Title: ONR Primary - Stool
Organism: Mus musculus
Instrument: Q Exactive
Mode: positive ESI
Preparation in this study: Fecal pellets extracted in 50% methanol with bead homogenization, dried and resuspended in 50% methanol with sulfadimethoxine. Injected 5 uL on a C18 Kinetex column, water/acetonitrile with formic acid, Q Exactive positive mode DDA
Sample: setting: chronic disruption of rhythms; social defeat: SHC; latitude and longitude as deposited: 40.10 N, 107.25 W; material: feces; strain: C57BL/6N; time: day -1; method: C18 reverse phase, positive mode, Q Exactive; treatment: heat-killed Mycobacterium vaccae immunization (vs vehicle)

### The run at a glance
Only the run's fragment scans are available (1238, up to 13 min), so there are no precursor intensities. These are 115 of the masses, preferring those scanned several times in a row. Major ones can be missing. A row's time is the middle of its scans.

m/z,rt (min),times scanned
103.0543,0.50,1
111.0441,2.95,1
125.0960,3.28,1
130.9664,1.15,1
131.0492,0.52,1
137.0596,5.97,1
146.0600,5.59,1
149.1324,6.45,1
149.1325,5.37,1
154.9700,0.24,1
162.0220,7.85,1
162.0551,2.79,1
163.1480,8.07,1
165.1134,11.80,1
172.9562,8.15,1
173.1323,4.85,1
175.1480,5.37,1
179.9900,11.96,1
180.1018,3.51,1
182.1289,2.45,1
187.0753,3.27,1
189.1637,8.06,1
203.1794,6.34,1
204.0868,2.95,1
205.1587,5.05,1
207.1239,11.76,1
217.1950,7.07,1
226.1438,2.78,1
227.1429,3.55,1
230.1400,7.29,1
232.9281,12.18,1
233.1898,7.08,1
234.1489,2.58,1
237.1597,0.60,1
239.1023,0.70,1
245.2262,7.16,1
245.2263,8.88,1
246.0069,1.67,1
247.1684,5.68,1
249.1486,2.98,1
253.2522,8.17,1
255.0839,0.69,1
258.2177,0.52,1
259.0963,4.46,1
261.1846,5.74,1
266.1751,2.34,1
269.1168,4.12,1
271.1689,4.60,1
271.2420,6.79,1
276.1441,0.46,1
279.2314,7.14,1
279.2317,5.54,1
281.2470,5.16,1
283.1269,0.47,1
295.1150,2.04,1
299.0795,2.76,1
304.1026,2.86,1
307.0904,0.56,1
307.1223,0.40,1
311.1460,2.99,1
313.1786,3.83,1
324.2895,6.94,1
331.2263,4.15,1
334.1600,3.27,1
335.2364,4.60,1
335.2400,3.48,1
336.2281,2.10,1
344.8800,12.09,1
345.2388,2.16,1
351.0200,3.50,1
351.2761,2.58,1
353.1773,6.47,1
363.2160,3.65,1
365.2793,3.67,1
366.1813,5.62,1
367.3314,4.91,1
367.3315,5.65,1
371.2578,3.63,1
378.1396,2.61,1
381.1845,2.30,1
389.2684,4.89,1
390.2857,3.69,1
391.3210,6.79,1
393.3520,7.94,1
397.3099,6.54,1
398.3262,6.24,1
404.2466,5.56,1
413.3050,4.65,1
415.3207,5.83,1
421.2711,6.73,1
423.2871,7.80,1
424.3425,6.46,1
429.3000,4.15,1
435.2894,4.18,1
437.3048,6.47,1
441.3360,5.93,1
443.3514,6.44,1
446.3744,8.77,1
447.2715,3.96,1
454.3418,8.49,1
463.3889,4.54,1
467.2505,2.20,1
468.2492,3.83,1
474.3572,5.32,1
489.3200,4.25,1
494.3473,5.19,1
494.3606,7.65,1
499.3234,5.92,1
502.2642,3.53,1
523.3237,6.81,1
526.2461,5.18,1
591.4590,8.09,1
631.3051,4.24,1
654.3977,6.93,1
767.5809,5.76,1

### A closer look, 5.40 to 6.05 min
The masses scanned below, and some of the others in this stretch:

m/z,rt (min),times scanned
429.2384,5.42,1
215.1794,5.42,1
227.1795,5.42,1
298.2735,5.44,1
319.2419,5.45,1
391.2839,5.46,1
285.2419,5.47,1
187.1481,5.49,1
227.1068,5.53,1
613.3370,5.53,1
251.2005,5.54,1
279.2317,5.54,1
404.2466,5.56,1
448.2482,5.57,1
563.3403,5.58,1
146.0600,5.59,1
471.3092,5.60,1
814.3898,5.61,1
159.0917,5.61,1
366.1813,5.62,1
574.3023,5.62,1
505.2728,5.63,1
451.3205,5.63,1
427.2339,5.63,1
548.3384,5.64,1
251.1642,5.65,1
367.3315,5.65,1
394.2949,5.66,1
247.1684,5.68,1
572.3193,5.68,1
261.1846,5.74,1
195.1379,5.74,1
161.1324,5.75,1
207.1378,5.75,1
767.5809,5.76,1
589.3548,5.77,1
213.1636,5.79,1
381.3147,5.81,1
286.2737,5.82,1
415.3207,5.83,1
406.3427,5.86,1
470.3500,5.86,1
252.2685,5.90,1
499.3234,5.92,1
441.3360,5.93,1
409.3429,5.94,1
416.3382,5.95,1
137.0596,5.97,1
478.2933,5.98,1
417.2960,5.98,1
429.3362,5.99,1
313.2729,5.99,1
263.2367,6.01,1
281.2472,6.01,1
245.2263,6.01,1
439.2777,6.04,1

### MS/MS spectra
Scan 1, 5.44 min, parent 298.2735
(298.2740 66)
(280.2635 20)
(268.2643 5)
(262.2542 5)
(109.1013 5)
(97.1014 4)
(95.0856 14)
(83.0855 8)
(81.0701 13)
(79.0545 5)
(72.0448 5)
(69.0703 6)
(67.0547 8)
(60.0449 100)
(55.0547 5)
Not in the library, but it fragments like a known compound (CCCCCCCCCCCCCCCC(=O)NCC(C)O) offset by -16.0313 = -CH4. Likely C18H35NO2, observed as [M+H]+. Treat the relationship as a lead only.
Peak assignments:
  60.0449 = C2H6NO+
  67.0547 = C5H7+
  69.0703 = C5H9+
  79.0545 = C6H7+
  81.0701 = C6H9+
  83.0855 = C6H11+
  95.0856 = C7H11+
  97.1014 = C7H13+
  109.1013 = C8H13+
  280.2635 = C18H34NO+
  298.2740 = C18H36NO2+ (precursor)

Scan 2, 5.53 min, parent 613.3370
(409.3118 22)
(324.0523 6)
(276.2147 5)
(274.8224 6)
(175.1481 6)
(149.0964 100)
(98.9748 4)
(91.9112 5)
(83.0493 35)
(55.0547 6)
By mass alone: 149.0964 C10H13O+, 83.0493 C5H7O+, 55.0547 C4H7+.

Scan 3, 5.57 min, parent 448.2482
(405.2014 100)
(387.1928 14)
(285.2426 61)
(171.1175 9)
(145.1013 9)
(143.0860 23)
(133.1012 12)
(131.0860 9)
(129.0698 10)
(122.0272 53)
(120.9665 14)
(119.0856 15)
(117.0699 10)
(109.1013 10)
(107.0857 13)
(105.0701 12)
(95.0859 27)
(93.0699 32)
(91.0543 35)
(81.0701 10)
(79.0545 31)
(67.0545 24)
By mass alone: 171.1175 C13H15+, 145.1013 C11H13+, 143.0860 C11H11+, 133.1012 C10H13+, 131.0860 C10H11+, 129.0698 C10H9+, 119.0856 C9H11+, 117.0699 C9H9+, 109.1013 C8H13+, 107.0857 C8H11+, 105.0701 C8H9+, 95.0859 C7H11+, 93.0699 C7H9+, 91.0543 C7H7+, 81.0701 C6H9+, 79.0545 C6H7+, 67.0545 C5H7+. Often a marker: 91.0543 (benzyl or tropylium); isomers are possible.

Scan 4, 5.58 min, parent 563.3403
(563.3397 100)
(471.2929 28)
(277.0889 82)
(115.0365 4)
Formula candidates: C26H52NaO11+, score 0.29.

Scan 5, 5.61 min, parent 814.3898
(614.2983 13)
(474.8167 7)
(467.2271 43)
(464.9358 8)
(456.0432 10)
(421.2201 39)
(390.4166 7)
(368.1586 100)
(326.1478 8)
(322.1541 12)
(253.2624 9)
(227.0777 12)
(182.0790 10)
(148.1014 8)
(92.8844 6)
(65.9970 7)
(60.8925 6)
C44H53N7NaO7+; most likely C44H53N7O7 as [M+Na]+. No structure assigned. Confidence 0.79.
Peak assignments:
  65.9970 = C3NO+
  227.0777 = C8H11N4O4+
  326.1478 = C16H21N3NaO3+

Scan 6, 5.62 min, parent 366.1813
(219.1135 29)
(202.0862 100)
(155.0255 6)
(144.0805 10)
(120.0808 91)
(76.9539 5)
C21H24N3O3+; most likely C21H23N3O3 as [M+H]+. No structure assigned. Confidence 1.00.
Peak assignments:
  120.0808 = C8H10N+
  144.0805 = C10H10N+
  202.0862 = C12H12NO2+
  219.1135 = C12H15N2O2+
Ranked candidates for C21H23N3O3 [M+H]+:
  COC(=O)C(Cc1c[nH]c2ccccc12)NC(=O)C(N)Cc1ccccc1, p=11%
  none of these, p=89%

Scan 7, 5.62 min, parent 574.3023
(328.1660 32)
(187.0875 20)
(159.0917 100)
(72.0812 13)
Tentative composition C32H40N5O5+. Confidence 0.72.
Peak assignments:
  72.0812 = C4H10N+
  159.0917 = C10H11N2+
  187.0875 = C11H11N2O+
  328.1660 = C18H22N3O3+

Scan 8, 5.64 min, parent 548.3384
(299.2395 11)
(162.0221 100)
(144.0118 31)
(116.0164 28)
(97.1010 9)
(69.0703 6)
By mass alone: 97.1010 C7H13+, 69.0703 C5H9+. Formula candidates: C31H50NO5S+, score 0.10.

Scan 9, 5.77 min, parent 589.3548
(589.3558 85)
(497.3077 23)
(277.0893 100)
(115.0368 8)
Formula candidates: C28H54NaO11+, score 0.25.

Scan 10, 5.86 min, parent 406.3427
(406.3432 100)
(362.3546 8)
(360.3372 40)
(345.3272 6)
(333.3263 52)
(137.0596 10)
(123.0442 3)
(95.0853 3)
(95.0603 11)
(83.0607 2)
C24H44N3O2+; most likely C24H43N3O2 as [M+H]+. No structure assigned. Confidence 0.96. Likely class: Carboxylic acids and derivatives.
Peak assignments:
  83.0607 = C4H7N2+
  95.0603 = C5H7N2+
  95.0853 = C7H11+
  123.0442 = C7H7O2+
  137.0596 = C8H9O2+
  333.3263 = C22H41N2+
  345.3272 = C23H41N2+
  360.3372 = C23H42N3+
  362.3546 = C23H44N3+
  406.3432 = C24H44N3O2+ (precursor)

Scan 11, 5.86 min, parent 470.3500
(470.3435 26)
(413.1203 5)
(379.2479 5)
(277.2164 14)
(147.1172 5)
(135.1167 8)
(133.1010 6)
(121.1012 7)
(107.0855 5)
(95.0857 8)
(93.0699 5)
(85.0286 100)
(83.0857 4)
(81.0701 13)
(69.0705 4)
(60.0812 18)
Tentatively the lipid CAR 19:2;O2 (C26H47NO6, [M+H]+). Confidence 0.82.
Peak assignments:
  60.0812 = C3H10N+
  69.0705 = C5H9+
  81.0701 = C6H9+
  83.0857 = C6H11+
  85.0286 = C4H5O2+
  93.0699 = C7H9+
  95.0857 = C7H11+
  107.0855 = C8H11+
  121.1012 = C9H13+
  133.1010 = C10H13+
  135.1167 = C10H15+
  147.1172 = C11H15+
  277.2164 = C18H29O2+
  470.3435 = C26H48NO6+ (precursor)

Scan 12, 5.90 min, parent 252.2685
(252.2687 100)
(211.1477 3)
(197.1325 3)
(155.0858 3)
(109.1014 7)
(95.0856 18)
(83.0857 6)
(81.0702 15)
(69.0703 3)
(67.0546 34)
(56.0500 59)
The ion is C17H34N+. Confidence 0.99.
Peak assignments:
  56.0500 = C3H6N+
  67.0546 = C5H7+
  69.0703 = C5H9+
  81.0702 = C6H9+
  83.0857 = C6H11+
  95.0856 = C7H11+
  109.1014 = C8H13+
  252.2687 = C17H34N+ (precursor)

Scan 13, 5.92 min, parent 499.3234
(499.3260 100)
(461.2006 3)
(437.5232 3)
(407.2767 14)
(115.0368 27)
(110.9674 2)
Tentative composition C25H48NaO8+. Confidence 0.52.
Peak assignments:
  115.0368 = C3H8NaO3+
  407.2767 = C22H40NaO5+
  499.3260 = C25H48NaO8+ (precursor)

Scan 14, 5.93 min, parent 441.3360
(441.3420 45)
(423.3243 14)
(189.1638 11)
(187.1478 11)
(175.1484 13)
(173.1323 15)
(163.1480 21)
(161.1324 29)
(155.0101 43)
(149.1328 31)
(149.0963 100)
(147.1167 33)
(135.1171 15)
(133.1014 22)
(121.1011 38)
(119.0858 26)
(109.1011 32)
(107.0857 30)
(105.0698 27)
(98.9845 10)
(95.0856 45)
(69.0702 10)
The ion is C29H45O3+. Confidence 1.00.
Peak assignments:
  69.0702 = C5H9+
  95.0856 = C7H11+
  105.0698 = C8H9+
  107.0857 = C8H11+
  109.1011 = C8H13+
  119.0858 = C9H11+
  121.1011 = C9H13+
  133.1014 = C10H13+
  135.1171 = C10H15+
  147.1167 = C11H15+
  149.0963 = C10H13O+
  149.1328 = C11H17+
  161.1324 = C12H17+
  163.1480 = C12H19+
  173.1323 = C13H17+
  175.1484 = C13H19+
  187.1478 = C14H19+
  189.1638 = C14H21+
  423.3243 = C29H43O2+

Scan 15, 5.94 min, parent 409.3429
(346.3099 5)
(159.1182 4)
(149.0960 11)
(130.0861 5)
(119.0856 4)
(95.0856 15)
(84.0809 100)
C24H45N2O3+; most likely C24H44N2O3 as [M+H]+. No structure assigned. Confidence 0.95.
Peak assignments:
  84.0809 = C5H10N+
  95.0856 = C7H11+
  119.0856 = C9H11+
  130.0861 = C6H12NO2+
  149.0960 = C10H13O+
  346.3099 = C23H40NO+

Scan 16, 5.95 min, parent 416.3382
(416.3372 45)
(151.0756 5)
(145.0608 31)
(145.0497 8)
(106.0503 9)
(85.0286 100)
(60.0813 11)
Lipid: CAR 16:0;O (C23H45NO5, [M+H]+). Only the carbons, unsaturation and extra oxygens of the chain are known.
Peak assignments:
  60.0813 = C3H10N+
  85.0286 = C4H5O2+
  106.0503 = C3H8NO3+
  145.0497 = C6H9O4+
  151.0756 = C9H11O2+
  416.3372 = C23H46NO5+ (precursor)

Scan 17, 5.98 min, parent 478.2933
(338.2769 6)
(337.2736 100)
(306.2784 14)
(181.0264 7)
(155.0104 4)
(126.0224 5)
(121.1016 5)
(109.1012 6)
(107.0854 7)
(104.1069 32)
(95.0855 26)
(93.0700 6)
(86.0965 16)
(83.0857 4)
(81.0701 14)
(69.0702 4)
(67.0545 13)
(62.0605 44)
lysophosphatidylethanolamine; LPE 18:2; C23H44NO7P; [M+H]+.
Peak assignments:
  62.0605 = C2H8NO+
  67.0545 = C5H7+
  69.0702 = C5H9+
  81.0701 = C6H9+
  83.0857 = C6H11+
  93.0700 = C7H9+
  95.0855 = C7H11+
  107.0854 = C8H11+
  109.1012 = C8H13+
  121.1016 = C9H13+
  155.0104 = C3H8O5P+
  181.0264 = C5H10O5P+
  306.2784 = C20H36NO+
  337.2736 = C21H37O3+

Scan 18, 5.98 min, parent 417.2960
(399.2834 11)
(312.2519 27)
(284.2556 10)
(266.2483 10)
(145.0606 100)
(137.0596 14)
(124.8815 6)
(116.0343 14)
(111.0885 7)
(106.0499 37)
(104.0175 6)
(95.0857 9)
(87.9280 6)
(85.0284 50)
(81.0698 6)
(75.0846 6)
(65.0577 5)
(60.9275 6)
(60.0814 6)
C21H41N2O6+; most likely C21H40N2O6 as [M+H]+. No structure assigned. Confidence 0.94.
Peak assignments:
  60.0814 = C3H10N+
  81.0698 = C6H9+
  85.0284 = C4H5O2+
  95.0857 = C7H11+
  106.0499 = C3H8NO3+
  116.0343 = C4H6NO3+
  137.0596 = C8H9O2+
  145.0606 = C5H9N2O3+
  266.2483 = C17H32NO+
Ranked candidates for C21H40N2O6 [M+H]+:
  CCCCCCCCCCCCCC(O)CC(=O)NCC(=O)NC(CO)C(=O)O (in silico), p=8%
  CC(C)CCCCCCCCCCC(O)CC(=O)NCC(=O)NC(CO)C(=O)O (in silico), p=5%
  none of these, p=87%

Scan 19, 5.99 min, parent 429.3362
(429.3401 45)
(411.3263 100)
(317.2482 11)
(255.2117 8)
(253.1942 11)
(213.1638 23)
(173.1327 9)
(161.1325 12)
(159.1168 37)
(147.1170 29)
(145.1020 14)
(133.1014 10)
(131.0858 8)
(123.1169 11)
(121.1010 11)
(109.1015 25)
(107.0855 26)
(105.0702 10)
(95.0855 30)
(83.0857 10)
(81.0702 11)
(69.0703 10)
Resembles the [M+H-2H2O]+ spectrum of Lithocholic acid (CC(CCC(=O)O)C1CCC2C3CCC4CC(O)CCC4(C)C3CCC12C, m/z 341.2839); the precursor differs by +C4H8O2. Ion formula C28H45O3+. The scaffold is a hypothesis.
Peak assignments:
  81.0702 = C6H9+
  83.0857 = C6H11+
  95.0855 = C7H11+
  105.0702 = C8H9+
  107.0855 = C8H11+
  109.1015 = C8H13+
  121.1010 = C9H13+
  123.1169 = C9H15+
  131.0858 = C10H11+
  133.1014 = C10H13+
  145.1020 = C11H13+
  147.1170 = C11H15+
  159.1168 = C12H15+
  161.1325 = C12H17+
  173.1327 = C13H17+
  213.1638 = C16H21+
  253.1942 = C19H25+
  255.2117 = C19H27+
  317.2482 = C21H33O2+
  411.3263 = C28H43O2+
  429.3401 = C28H45O3+ (precursor)

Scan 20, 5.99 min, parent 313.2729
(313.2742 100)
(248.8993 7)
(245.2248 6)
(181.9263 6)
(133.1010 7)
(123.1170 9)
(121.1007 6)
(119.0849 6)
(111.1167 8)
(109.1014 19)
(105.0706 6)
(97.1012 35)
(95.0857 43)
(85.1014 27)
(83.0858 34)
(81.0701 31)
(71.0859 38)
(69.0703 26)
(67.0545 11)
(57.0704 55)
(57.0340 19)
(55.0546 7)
The ion is C19H37O3+. Confidence 1.00. Likely class: Glycerolipids.
Peak assignments:
  55.0546 = C4H7+
  57.0340 = C3H5O+
  57.0704 = C4H9+
  67.0545 = C5H7+
  69.0703 = C5H9+
  71.0859 = C5H11+
  81.0701 = C6H9+
  83.0858 = C6H11+
  85.1014 = C6H13+
  95.0857 = C7H11+
  97.1012 = C7H13+
  105.0706 = C8H9+
  109.1014 = C8H13+
  111.1167 = C8H15+
  119.0849 = C9H11+
  121.1007 = C9H13+
  123.1170 = C9H15+
  133.1010 = C10H13+
  313.2742 = C19H37O3+ (precursor)

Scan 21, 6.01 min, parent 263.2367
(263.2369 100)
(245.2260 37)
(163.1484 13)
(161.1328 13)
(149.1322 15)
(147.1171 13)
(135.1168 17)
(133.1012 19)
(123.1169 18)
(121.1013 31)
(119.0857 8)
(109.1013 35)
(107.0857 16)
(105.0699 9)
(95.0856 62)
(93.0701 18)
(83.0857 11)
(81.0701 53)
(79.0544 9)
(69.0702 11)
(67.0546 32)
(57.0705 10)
The ion is C18H31O+. Confidence 1.00.
Peak assignments:
  57.0705 = C4H9+
  67.0546 = C5H7+
  69.0702 = C5H9+
  79.0544 = C6H7+
  81.0701 = C6H9+
  83.0857 = C6H11+
  93.0701 = C7H9+
  95.0856 = C7H11+
  105.0699 = C8H9+
  107.0857 = C8H11+
  109.1013 = C8H13+
  119.0857 = C9H11+
  121.1013 = C9H13+
  123.1169 = C9H15+
  133.1012 = C10H13+
  135.1168 = C10H15+
  147.1171 = C11H15+
  149.1322 = C11H17+
  161.1328 = C12H17+
  163.1484 = C12H19+
  245.2260 = C18H29+
  263.2369 = C18H31O+ (precursor)

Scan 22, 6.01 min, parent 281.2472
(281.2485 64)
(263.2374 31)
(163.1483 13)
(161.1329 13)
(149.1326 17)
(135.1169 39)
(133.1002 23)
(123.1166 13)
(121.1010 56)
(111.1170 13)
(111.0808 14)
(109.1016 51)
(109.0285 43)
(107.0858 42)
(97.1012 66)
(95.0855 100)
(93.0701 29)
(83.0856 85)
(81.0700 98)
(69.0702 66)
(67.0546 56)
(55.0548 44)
The ion is C18H33O2+. Confidence 1.00. Likely class: Fatty Acyls.
Peak assignments:
  55.0548 = C4H7+
  67.0546 = C5H7+
  69.0702 = C5H9+
  81.0700 = C6H9+
  83.0856 = C6H11+
  93.0701 = C7H9+
  95.0855 = C7H11+
  97.1012 = C7H13+
  107.0858 = C8H11+
  109.1016 = C8H13+
  111.0808 = C7H11O+
  111.1170 = C8H15+
  121.1010 = C9H13+
  123.1166 = C9H15+
  135.1169 = C10H15+
  149.1326 = C11H17+
  163.1483 = C12H19+
  263.2374 = C18H31O+
  281.2485 = C18H33O2+ (precursor)

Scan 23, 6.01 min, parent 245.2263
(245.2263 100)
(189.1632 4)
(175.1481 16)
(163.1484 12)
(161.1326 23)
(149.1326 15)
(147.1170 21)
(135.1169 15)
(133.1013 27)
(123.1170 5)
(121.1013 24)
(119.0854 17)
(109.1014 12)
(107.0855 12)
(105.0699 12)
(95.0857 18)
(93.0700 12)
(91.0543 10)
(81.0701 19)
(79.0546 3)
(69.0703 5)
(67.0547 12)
The ion is C18H29+. Confidence 1.00.
Peak assignments:
  67.0547 = C5H7+
  69.0703 = C5H9+
  79.0546 = C6H7+
  81.0701 = C6H9+
  91.0543 = C7H7+
  93.0700 = C7H9+
  95.0857 = C7H11+
  105.0699 = C8H9+
  107.0855 = C8H11+
  109.1014 = C8H13+
  119.0854 = C9H11+
  121.1013 = C9H13+
  123.1170 = C9H15+
  133.1013 = C10H13+
  135.1169 = C10H15+
  147.1170 = C11H15+
  149.1326 = C11H17+
  161.1326 = C12H17+
  163.1484 = C12H19+
  175.1481 = C13H19+
  189.1632 = C14H21+
  245.2263 = C18H29+ (precursor)

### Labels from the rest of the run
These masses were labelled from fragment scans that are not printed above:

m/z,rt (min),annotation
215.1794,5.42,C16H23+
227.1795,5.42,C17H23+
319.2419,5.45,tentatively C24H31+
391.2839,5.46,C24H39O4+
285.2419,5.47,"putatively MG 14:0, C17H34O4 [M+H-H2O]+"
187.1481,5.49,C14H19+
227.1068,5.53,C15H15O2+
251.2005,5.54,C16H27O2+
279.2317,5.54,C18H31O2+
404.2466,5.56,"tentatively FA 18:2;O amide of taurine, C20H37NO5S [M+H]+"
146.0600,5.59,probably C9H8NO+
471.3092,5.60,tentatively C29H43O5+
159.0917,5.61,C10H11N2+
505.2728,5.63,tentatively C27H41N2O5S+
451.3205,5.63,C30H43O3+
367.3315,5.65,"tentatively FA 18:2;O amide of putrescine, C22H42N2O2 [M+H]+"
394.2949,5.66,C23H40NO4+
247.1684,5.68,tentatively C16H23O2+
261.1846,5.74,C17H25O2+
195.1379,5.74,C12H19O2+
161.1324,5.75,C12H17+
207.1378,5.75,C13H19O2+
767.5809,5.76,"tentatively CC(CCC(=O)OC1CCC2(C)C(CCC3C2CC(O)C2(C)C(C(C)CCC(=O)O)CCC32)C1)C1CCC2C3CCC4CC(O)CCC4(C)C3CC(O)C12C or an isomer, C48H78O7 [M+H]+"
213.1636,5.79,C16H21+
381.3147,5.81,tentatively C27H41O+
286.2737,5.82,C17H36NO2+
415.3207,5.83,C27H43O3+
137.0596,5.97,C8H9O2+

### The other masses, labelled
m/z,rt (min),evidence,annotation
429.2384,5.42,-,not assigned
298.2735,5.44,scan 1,probably C18H35NO2 [M+H]+
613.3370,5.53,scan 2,not assigned
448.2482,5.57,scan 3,not assigned
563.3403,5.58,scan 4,not assigned
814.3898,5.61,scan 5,probably C44H53N7O7 [M+Na]+
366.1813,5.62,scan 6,probably C21H23N3O3 [M+H]+
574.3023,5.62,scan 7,tentatively C32H40N5O5+
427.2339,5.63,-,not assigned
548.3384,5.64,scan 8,not assigned
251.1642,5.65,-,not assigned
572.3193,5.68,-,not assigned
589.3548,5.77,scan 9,not assigned
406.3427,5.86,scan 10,probably C24H43N3O2 [M+H]+
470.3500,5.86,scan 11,"tentatively CAR 19:2;O2, C26H47NO6 [M+H]+"
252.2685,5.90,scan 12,C17H34N+
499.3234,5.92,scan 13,tentatively C25H48NaO8+
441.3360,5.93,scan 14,C29H45O3+
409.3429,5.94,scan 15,probably C24H44N2O3 [M+H]+
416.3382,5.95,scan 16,"CAR 16:0;O, C23H45NO5 [M+H]+"
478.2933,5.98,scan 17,"LPE 18:2, C23H44NO7P [M+H]+"
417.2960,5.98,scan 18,probably C21H40N2O6 [M+H]+
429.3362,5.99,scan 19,C28H45O3+
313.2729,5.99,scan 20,C19H37O3+
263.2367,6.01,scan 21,C18H31O+
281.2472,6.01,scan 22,C18H33O2+
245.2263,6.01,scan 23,C18H29+
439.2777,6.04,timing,probably [M+Na]+ of the molecule that gives 417.2960 (C21H40N2O6)

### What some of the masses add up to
- At 5.98 min, 2 masses probably come from one molecule, C21H40N2O6: 417.2960 [M+H]+ and 439.2777 [M+Na]+.